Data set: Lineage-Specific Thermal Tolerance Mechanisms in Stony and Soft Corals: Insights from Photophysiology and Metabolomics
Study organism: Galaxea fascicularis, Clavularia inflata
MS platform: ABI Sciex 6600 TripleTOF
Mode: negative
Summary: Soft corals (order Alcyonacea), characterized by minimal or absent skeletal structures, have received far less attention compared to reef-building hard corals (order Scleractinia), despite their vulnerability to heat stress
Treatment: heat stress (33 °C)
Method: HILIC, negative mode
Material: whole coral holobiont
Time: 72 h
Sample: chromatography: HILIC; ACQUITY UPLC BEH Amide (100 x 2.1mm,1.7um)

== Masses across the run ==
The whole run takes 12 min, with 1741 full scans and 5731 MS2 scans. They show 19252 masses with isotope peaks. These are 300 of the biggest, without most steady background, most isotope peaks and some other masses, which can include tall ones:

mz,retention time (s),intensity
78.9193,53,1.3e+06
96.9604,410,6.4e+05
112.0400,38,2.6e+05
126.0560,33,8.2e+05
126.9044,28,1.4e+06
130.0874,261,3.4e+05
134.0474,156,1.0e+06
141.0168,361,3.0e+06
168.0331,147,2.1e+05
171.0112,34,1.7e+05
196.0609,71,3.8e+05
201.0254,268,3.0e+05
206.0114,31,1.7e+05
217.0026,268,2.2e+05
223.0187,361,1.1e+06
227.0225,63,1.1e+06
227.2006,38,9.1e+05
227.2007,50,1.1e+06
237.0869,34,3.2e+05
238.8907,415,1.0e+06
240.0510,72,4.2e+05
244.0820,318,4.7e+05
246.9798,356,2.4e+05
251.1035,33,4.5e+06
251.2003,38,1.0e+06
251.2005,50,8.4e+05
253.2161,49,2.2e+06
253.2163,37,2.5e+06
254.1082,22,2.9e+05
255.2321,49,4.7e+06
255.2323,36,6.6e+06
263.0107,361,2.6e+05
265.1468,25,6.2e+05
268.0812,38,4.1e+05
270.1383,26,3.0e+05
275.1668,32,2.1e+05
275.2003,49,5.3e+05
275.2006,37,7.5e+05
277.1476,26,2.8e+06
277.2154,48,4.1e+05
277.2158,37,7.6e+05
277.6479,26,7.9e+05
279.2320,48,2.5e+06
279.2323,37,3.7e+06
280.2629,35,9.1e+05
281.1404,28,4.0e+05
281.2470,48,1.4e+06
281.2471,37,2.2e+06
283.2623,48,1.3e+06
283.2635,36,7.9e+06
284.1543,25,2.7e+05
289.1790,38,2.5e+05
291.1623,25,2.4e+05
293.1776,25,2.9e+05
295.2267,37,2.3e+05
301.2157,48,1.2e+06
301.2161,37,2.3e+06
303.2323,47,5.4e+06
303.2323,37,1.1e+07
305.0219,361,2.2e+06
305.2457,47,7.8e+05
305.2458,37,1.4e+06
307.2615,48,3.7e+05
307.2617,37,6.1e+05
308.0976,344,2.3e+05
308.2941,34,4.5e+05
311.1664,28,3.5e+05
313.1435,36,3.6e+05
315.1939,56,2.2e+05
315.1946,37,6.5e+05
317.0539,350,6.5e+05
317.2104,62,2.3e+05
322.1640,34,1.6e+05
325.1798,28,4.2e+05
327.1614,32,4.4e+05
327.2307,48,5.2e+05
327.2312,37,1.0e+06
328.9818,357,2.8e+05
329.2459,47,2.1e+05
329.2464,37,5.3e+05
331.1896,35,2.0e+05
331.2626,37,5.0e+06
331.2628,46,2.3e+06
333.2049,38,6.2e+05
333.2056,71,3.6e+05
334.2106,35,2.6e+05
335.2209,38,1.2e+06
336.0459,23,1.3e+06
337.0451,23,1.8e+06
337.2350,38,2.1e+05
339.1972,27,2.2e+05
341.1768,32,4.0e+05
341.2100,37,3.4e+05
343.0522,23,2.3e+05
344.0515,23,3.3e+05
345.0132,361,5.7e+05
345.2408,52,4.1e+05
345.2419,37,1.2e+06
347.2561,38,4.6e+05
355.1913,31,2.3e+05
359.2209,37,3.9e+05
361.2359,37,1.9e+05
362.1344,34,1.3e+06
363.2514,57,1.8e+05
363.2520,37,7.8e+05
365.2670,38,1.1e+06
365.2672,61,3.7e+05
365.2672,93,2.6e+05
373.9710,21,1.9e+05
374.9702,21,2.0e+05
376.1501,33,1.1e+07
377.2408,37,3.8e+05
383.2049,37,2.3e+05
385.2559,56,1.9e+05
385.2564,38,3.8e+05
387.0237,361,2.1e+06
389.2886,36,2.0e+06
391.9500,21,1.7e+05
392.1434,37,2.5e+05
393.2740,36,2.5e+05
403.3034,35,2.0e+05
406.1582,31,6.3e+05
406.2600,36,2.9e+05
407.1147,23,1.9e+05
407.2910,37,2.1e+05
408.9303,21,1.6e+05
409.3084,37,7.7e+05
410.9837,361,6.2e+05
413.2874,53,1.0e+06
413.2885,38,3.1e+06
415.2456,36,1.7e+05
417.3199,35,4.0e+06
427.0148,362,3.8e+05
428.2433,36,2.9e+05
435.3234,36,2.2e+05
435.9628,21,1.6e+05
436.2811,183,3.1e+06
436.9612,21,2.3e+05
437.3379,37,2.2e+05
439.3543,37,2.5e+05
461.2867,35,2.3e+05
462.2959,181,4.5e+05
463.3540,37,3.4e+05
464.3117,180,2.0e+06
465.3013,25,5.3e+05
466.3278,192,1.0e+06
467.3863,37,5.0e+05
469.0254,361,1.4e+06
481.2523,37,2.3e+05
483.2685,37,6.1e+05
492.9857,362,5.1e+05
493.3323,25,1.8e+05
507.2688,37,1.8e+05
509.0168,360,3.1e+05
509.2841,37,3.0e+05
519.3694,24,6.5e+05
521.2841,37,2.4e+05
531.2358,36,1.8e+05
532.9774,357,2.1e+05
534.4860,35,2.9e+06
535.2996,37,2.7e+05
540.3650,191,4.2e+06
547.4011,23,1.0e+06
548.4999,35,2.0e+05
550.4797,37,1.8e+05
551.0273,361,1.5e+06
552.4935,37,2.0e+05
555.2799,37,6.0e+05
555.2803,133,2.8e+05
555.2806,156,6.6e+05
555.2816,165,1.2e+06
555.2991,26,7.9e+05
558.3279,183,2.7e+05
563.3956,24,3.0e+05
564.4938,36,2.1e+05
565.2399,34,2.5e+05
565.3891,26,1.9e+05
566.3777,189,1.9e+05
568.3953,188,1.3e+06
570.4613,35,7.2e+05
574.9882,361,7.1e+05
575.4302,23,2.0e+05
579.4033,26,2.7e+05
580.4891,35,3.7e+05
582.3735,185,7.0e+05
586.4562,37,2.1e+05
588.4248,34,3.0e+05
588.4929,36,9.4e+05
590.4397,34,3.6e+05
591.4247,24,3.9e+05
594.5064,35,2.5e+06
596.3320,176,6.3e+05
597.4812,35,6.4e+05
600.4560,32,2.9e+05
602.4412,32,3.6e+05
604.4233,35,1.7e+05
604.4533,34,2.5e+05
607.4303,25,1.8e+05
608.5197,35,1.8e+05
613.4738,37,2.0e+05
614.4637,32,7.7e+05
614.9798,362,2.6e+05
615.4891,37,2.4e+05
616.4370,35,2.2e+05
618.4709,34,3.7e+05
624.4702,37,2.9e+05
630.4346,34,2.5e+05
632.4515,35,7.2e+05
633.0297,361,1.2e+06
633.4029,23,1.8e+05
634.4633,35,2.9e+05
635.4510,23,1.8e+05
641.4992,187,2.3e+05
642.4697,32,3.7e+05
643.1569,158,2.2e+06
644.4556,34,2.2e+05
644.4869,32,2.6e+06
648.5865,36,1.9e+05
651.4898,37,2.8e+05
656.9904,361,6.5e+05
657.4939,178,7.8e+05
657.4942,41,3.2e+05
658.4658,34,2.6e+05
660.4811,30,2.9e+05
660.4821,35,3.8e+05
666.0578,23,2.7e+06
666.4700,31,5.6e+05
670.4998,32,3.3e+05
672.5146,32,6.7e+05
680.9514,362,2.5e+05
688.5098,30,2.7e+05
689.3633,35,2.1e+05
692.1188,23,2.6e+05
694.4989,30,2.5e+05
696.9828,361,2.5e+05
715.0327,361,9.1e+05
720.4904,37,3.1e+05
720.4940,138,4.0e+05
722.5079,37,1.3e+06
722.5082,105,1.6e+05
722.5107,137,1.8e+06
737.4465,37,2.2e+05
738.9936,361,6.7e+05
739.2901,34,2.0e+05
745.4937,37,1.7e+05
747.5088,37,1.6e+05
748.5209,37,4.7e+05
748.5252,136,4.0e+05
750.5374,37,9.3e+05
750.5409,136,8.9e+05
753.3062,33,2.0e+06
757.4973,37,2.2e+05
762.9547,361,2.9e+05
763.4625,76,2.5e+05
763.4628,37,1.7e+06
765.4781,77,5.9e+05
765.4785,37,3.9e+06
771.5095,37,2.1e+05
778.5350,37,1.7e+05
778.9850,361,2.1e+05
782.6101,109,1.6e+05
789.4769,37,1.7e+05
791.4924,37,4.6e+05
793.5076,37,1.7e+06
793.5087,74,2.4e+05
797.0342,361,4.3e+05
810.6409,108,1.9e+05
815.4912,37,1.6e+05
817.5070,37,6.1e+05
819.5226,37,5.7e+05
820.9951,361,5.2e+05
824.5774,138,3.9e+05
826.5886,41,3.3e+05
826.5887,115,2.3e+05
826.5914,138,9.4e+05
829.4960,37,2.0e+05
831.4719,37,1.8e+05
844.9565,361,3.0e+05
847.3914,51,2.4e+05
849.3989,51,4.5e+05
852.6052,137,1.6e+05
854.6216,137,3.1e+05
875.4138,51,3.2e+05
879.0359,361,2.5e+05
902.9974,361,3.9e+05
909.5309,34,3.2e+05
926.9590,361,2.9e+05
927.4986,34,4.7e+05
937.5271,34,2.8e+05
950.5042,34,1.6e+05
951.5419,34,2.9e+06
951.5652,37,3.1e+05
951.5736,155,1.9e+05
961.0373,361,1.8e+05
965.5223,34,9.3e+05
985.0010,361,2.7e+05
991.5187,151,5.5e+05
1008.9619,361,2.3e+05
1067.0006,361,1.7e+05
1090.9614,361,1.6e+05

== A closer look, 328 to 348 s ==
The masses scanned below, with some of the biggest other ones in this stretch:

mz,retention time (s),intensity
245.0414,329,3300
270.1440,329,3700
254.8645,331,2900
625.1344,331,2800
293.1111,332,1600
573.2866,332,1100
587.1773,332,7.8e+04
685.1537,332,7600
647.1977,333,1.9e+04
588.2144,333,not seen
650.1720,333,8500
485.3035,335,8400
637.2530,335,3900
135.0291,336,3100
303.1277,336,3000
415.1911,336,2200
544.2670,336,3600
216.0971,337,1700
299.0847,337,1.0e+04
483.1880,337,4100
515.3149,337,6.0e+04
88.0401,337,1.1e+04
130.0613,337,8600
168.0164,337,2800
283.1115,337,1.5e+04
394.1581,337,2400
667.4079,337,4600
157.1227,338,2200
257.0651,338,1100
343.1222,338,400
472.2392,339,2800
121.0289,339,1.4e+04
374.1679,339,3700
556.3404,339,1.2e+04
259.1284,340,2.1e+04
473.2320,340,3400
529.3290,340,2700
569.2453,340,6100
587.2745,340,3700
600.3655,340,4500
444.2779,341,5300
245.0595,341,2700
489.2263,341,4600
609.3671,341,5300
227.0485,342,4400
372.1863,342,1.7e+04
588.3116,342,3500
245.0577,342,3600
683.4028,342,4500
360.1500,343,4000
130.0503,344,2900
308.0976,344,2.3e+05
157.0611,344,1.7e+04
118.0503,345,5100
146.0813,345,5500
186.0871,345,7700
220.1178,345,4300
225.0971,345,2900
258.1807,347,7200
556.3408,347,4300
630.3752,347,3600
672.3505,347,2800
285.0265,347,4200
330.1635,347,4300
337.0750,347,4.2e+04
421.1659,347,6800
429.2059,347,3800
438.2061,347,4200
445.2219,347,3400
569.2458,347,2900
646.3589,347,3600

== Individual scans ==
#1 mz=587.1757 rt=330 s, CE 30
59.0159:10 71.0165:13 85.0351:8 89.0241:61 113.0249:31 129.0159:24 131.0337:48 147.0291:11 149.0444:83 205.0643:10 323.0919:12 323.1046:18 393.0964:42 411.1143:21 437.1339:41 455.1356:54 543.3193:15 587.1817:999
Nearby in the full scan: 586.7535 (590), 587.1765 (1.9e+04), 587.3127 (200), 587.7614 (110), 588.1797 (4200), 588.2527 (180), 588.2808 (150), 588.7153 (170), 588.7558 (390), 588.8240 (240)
Ion C22H35O18-, likely [M-H]- of C22H36O18; structure open. Confidence 0.84. Class: Organooxygen compounds.
Peak formulas, by exact mass:
- 89.0241 C3H5O3-
- 113.0249 C5H5O3-
- 131.0337 C5H7O4-
- 147.0291 C5H7O5-
- 149.0444 C5H9O5-
- 205.0643 C15H9O-
- 411.1143 C15H23O13-
- 455.1356 C17H27O14-
- 587.1817 precursor

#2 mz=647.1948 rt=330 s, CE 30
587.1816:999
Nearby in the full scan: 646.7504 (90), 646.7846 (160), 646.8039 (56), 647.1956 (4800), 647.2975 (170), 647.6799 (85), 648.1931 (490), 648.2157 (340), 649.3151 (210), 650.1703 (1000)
Comes out with scan 1, and the two masses fit one molecule, C22H36O18, as [M-H]- there and [M+CH3COO]- here. So this ion is probably C24H39O20-.
Peak formulas, by exact mass:
- 587.1816 C22H35O18- loss of C2H4O2

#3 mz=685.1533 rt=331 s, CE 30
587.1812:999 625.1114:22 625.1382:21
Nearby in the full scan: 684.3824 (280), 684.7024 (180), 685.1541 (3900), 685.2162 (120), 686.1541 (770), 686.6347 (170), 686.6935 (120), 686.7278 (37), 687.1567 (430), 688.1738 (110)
Best ion formula, uncertain: C29H33O19-. This ion alone may not settle the call. Some main peaks are unassigned, so the spectrum may be mixed.

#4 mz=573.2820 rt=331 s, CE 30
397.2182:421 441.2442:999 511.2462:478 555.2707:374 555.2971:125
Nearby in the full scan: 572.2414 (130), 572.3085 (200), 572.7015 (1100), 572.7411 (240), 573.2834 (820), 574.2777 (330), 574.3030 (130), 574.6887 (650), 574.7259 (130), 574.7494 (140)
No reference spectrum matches. Ranked ion formulas (unconfirmed): C35H41O7- 0.62; C23H45N2O14- 0.16. Top candidate: [M-H]- of C35H42O7. Under C35H41O7-: fragments: 555.2707 C35H39O6-, 511.2462 C33H35O5-, 441.2442 C30H33O3-, 397.2182 C28H29O2-. Precursor loses H2O to 555.2707, C5H8O4 to 441.2442.

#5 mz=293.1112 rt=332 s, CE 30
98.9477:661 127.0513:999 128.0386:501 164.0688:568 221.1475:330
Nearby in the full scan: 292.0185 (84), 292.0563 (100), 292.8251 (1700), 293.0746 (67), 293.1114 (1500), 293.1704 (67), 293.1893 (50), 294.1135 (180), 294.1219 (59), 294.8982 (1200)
Composition C14H17N2O5-; not identified further. Confidence 0.98. Class: Carboxylic acids and derivatives.
Peak formulas, by exact mass:
- 127.0513 C5H7N2O2-

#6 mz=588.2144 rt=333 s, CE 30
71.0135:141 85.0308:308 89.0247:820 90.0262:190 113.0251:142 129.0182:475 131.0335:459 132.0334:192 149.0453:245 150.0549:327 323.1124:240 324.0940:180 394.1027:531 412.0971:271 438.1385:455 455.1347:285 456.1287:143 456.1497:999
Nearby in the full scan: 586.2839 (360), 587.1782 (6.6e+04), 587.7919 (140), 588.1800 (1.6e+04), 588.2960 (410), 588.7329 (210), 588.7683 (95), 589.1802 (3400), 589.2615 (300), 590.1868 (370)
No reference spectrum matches. Formula: undetermined. Fragments with one fitting formula: 113.0251 C5H5O3-, 85.0308 C4H5O2-, 71.0135 C3H3O2-.

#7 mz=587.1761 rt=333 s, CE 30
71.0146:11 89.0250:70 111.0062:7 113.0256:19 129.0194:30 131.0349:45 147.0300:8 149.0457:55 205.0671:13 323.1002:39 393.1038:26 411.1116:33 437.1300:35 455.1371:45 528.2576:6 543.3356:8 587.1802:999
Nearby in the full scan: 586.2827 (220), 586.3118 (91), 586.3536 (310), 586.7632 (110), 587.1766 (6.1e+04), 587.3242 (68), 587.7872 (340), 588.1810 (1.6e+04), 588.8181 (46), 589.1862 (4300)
Ion C22H35O18-, likely [M-H]- of C22H36O18; structure open. Confidence 0.85. Class: Organooxygen compounds.
Peak formulas, by exact mass:
- 71.0146 C3H3O2-
- 89.0250 C3H5O3-
- 113.0256 C5H5O3-
- 129.0194 C5H5O4-
- 131.0349 C5H7O4-
- 147.0300 C5H7O5-
- 149.0457 C5H9O5-
- 205.0671 C15H9O-
- 323.1002 C12H19O10-
- 393.1038 C15H21O12-
- 411.1116 C15H23O13-
- 437.1300 C17H25O13-
- 455.1371 C17H27O14-
- 587.1802 precursor

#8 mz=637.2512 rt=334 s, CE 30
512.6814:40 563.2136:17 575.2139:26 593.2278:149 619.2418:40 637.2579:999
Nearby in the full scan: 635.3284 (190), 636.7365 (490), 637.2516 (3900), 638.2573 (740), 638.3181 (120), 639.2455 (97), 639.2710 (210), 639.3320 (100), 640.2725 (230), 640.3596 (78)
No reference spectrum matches. Ranked ion formulas (unconfirmed): C31H41O14- 0.23; C37H37N2O8- 0.11. Precursor loses H2O to 619.2418.

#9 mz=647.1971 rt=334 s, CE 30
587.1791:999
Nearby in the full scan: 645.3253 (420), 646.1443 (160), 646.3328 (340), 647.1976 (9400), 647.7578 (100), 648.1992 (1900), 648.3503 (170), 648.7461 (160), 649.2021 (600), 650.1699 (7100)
Appears at about the same time as scan 1, and the two masses fit one molecule, C22H36O18, as [M-H]- there and [M+CH3COO]- here. The ion is then C24H39O20-.
Peak formulas, by exact mass:
- 587.1791 C22H35O18- loss of C2H4O2

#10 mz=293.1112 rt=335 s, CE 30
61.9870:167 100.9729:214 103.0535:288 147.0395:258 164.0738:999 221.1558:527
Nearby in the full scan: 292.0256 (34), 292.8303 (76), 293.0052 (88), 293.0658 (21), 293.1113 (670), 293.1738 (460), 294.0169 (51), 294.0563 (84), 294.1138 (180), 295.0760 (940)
Best ion formula, uncertain: C14H17N2O5-. Some main peaks are unassigned, so the spectrum may be mixed.

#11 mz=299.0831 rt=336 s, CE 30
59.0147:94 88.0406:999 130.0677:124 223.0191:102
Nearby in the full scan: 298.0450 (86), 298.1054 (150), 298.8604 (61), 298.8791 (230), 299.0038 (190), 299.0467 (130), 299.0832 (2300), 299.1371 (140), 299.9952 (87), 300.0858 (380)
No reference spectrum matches. Ranked ion formulas (unconfirmed): C16H12FN2O3- 0.47. Fragments with one fitting formula: 88.0406 C3H6NO2-, 59.0147 C2H3O2-.

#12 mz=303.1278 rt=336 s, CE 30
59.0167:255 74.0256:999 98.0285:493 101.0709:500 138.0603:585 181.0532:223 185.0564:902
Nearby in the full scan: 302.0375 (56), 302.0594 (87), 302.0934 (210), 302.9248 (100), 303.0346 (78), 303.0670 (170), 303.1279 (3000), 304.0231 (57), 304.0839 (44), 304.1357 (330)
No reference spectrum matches. Formula: undetermined. Fragments with one fitting formula: 101.0709 C4H9N2O-, 74.0256 C2H4NO2-.

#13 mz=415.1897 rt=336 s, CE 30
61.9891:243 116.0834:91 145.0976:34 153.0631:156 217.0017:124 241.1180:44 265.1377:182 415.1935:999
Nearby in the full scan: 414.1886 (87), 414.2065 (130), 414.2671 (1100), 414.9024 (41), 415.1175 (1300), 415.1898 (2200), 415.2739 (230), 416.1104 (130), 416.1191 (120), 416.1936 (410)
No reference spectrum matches. Ranked ion formulas (unconfirmed): C19H31N2O6S- 0.12.

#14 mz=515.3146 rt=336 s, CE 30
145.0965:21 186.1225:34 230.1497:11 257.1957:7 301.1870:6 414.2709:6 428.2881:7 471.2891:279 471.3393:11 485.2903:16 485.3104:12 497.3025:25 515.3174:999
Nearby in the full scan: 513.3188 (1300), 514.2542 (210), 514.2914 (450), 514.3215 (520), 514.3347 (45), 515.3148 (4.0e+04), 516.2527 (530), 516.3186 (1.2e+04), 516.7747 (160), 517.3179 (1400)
Best ion formula, uncertain: C23H43N6O7-. Confidence 0.61.
Peak formulas, by exact mass:
- 471.2891 C21H39N6O6- loss of C2H4O
- 485.3104 C22H41N6O6- loss of CH2O
- 515.3174 precursor

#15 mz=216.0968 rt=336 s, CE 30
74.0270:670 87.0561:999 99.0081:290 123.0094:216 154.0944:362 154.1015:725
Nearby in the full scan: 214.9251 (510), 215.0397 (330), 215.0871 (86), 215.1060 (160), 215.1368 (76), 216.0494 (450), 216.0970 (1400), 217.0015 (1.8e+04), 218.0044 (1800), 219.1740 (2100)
Tentatively Alanyl-l-glutamine, CC(N)C(=O)NC(CCC(N)=O)C(=O)O or a related isomer (C8H15N3O4, [M-H]-).

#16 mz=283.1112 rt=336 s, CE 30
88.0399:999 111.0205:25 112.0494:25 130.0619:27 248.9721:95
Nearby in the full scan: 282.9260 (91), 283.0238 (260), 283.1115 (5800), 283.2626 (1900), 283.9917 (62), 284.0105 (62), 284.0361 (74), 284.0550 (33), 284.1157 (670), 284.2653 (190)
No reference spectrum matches. Ranked ion formulas (unconfirmed): C13H19N2O3S- 0.41. Fragments with one fitting formula: 88.0399 C3H6NO2-.

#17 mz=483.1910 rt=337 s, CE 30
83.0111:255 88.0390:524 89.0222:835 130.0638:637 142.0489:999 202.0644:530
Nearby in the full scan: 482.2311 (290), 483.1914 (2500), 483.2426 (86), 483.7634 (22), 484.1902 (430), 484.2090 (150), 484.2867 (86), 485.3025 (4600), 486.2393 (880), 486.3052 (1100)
Best ion formula, uncertain: C18H27N8O8-. This ion alone may not settle the call. Confidence 0.71.

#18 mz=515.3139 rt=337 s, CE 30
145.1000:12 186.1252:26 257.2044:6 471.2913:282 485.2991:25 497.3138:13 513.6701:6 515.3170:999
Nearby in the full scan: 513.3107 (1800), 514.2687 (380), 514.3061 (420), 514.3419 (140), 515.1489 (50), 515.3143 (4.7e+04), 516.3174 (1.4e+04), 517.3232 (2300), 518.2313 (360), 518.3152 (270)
Best ion formula, uncertain: C23H43N6O7-. Confidence 0.61.
Peak formulas, by exact mass:
- 186.1252 C8H16N3O2-
- 471.2913 C21H39N6O6- loss of C2H4O
- 515.3170 precursor

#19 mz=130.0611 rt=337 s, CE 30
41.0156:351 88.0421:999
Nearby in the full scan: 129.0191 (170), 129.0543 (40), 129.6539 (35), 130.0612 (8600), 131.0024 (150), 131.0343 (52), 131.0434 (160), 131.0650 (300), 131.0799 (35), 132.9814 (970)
Composition C4H8N3O2-; not identified further. A better scan would help confirm this. Some main peaks are unassigned, so the spectrum may be mixed.

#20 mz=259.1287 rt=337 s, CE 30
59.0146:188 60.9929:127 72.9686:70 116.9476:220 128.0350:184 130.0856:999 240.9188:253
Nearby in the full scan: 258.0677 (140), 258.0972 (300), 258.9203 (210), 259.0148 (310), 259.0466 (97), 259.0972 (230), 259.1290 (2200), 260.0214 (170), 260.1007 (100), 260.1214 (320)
Ion C11H19N2O5-, likely [M-H]- of C11H20N2O5; structure open. Confidence 0.96. Class: Carboxylic acids and derivatives.
Structure candidates for C11H20N2O5 [M-H]-, most likely first:
- gamma-Glu-Ile, CCC(C)C(NC(=O)CCC(N)C(=O)O)C(=O)O 0.09
- gamma-Glutamylleucine, CC(C)CC(NC(=O)CCC(N)C(=O)O)C(=O)O 0.08
- other 0.83
Peak formulas, by exact mass:
- 59.0146 C2H3O2-
- 60.9929 CHO3-
- 128.0350 C5H6NO3-
- 130.0856 C6H12NO2-

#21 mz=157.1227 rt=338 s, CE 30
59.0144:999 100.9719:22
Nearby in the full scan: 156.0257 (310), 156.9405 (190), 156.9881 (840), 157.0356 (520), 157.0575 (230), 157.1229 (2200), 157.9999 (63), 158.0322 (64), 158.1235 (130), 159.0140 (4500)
Ion C9H17O2-, likely [M-H]- of C9H18O2; structure open. Confidence 0.84.
Structure candidates for C9H18O2 [M-H]-, most likely first:
- Heptyl acetate, CCCCCCCOC(C)=O 0.32
- other 0.68
Peak formulas, by exact mass:
- 59.0144 C2H3O2- loss of C7H14

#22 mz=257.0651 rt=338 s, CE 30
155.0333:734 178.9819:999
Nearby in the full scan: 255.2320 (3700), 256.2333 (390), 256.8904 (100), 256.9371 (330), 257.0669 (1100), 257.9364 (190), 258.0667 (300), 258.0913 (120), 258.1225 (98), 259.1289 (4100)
Best ion formula, uncertain: C11H13O7-. A better scan would help confirm this. Some main peaks are unassigned, so the spectrum may be mixed.

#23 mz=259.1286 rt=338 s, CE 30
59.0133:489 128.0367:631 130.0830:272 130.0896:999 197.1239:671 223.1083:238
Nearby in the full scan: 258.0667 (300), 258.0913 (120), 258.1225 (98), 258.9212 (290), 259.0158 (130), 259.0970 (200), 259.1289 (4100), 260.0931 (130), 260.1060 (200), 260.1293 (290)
Ion C11H19N2O5-, likely [M-H]- of C11H20N2O5; structure open. Some main peaks are unassigned, so the spectrum may be mixed.

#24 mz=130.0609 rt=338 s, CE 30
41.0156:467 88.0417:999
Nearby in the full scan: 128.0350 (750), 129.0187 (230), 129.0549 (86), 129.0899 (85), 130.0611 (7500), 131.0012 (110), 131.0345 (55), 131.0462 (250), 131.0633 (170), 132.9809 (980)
Composition C4H8N3O2-; not identified further. Confidence 0.98. Class: Carboxylic acids and derivatives.
Peak formulas, by exact mass:
- 88.0417 C3H6NO2- loss of CH2N2

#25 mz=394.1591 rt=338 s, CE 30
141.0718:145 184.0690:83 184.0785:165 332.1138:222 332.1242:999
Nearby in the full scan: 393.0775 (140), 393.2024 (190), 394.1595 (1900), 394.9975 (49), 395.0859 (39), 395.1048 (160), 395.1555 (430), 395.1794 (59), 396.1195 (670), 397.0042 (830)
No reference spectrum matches. Ranked ion formulas (unconfirmed): C22H24N3O2S- 0.16.

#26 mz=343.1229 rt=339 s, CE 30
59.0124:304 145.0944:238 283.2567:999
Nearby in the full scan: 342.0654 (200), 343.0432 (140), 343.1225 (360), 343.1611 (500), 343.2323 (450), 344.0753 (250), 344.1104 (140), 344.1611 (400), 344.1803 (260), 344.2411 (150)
Best ion formula, uncertain: C12H23O11-. Some main peaks are unassigned, so the spectrum may be mixed. The spectrum may be mixed.

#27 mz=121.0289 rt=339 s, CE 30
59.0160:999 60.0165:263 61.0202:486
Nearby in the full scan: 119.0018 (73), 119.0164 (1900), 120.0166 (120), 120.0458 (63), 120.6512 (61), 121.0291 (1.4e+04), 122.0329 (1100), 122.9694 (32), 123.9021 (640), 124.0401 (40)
Composition C7H5O2-; not identified further. A better scan would help confirm this. Some main peaks are unassigned, so the spectrum may be mixed.

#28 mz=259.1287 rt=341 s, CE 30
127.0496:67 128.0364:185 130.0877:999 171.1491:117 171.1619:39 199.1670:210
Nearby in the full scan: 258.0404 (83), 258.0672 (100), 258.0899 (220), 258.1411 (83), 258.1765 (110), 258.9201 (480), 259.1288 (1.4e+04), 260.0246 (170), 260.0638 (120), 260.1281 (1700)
Tentatively gamma-Glutamylleucine, CC(C)CC(NC(=O)CCC(N)C(=O)O)C(=O)O or a related isomer (C11H20N2O5, [M-H]-). Confidence 0.54. Class: Carboxylic acids and derivatives. A better scan would help confirm this.
Peak formulas, by exact mass:
- 127.0496 C5H7N2O2-
- 128.0364 C5H6NO3-
- 130.0877 C6H12NO2-
- 171.1491 C9H19N2O- loss of C2O4

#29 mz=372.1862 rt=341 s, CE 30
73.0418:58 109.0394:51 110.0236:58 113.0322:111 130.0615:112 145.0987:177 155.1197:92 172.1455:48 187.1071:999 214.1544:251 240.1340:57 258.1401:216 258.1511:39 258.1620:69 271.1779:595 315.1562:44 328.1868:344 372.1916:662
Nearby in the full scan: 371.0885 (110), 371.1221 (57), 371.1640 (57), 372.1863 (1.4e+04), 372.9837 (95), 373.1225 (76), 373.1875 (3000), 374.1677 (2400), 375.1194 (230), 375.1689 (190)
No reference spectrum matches. Ranked ion formulas (unconfirmed): C15H26N5O6- 0.09. Fragments with one fitting formula: 73.0418 C2H5N2O-.

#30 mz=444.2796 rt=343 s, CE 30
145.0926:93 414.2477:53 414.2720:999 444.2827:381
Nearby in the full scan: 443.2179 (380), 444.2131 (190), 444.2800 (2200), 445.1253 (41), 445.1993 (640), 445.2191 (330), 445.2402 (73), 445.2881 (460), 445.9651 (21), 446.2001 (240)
Best ion formula, uncertain: C20H38N5O6-. Confidence 0.83.
Peak formulas, by exact mass:
- 414.2720 C19H36N5O5- loss of CH2O
- 444.2827 precursor

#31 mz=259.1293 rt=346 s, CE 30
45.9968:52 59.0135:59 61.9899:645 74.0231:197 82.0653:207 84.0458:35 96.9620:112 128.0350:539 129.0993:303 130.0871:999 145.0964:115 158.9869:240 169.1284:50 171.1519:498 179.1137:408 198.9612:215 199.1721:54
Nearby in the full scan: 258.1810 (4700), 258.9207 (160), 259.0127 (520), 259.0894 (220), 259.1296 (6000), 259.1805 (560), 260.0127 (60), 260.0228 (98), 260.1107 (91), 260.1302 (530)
Best ion formula, uncertain: C11H19N2O5-.

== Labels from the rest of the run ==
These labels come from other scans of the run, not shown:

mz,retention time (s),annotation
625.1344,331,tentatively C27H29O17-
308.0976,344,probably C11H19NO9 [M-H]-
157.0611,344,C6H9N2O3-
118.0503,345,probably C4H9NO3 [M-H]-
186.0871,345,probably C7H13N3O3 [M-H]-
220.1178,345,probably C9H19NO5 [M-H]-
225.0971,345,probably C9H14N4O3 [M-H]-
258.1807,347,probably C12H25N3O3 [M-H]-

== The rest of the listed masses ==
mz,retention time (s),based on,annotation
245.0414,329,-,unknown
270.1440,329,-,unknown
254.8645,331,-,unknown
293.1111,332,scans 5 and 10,C14H17N2O5-
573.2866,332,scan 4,unknown
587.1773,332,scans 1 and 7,probably C22H36O18 [M-H]-
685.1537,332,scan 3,tentatively C29H33O19- (the spectrum may be mixed)
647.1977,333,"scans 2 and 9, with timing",probably [M+CH3COO]- of the molecule that gives 587.1773 (C22H36O18)
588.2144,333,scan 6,unknown
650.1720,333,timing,probably [M+NO3]- of the molecule that gives 587.1773 (C22H36O18)
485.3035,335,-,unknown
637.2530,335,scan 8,unknown
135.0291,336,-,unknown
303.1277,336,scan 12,unknown
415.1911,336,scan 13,unknown
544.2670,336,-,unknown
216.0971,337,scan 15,"tentatively Alanyl-l-glutamine or an isomer, C8H15N3O4 [M-H]-"
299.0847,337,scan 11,unknown
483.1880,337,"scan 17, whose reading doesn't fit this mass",unknown
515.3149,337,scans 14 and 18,tentatively C23H43N6O7-
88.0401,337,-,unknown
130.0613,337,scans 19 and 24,probably C4H8N3O2- (the spectrum may be mixed)
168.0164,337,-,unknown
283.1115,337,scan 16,unknown
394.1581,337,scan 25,unknown
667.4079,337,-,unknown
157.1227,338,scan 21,probably C9H18O2 [M-H]-
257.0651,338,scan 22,tentatively C11H13O7- (the spectrum may be mixed)
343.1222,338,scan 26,tentatively C12H23O11- (the spectrum may be mixed)
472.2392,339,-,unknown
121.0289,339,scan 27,probably C7H5O2- (the spectrum may be mixed)
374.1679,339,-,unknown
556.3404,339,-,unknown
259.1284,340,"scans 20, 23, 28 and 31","tentatively gamma-Glutamylleucine or an isomer, C11H20N2O5 [M-H]-"
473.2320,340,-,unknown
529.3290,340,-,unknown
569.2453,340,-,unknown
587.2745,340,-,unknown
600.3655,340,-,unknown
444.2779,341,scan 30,tentatively C20H38N5O6-
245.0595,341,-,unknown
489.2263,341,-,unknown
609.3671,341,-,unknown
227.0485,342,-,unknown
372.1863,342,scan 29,unknown
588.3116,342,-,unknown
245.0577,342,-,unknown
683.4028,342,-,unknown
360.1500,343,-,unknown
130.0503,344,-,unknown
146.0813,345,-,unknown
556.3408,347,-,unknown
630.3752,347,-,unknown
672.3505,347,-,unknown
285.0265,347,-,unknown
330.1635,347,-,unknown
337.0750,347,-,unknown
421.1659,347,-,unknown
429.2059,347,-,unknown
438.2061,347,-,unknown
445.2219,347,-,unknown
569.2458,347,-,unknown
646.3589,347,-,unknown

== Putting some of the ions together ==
- At 332 s, 3 masses probably come from one molecule, C22H36O18: 587.1773 [M-H]-, 647.1977 [M+CH3COO]- and 650.1720 [M+NO3]-.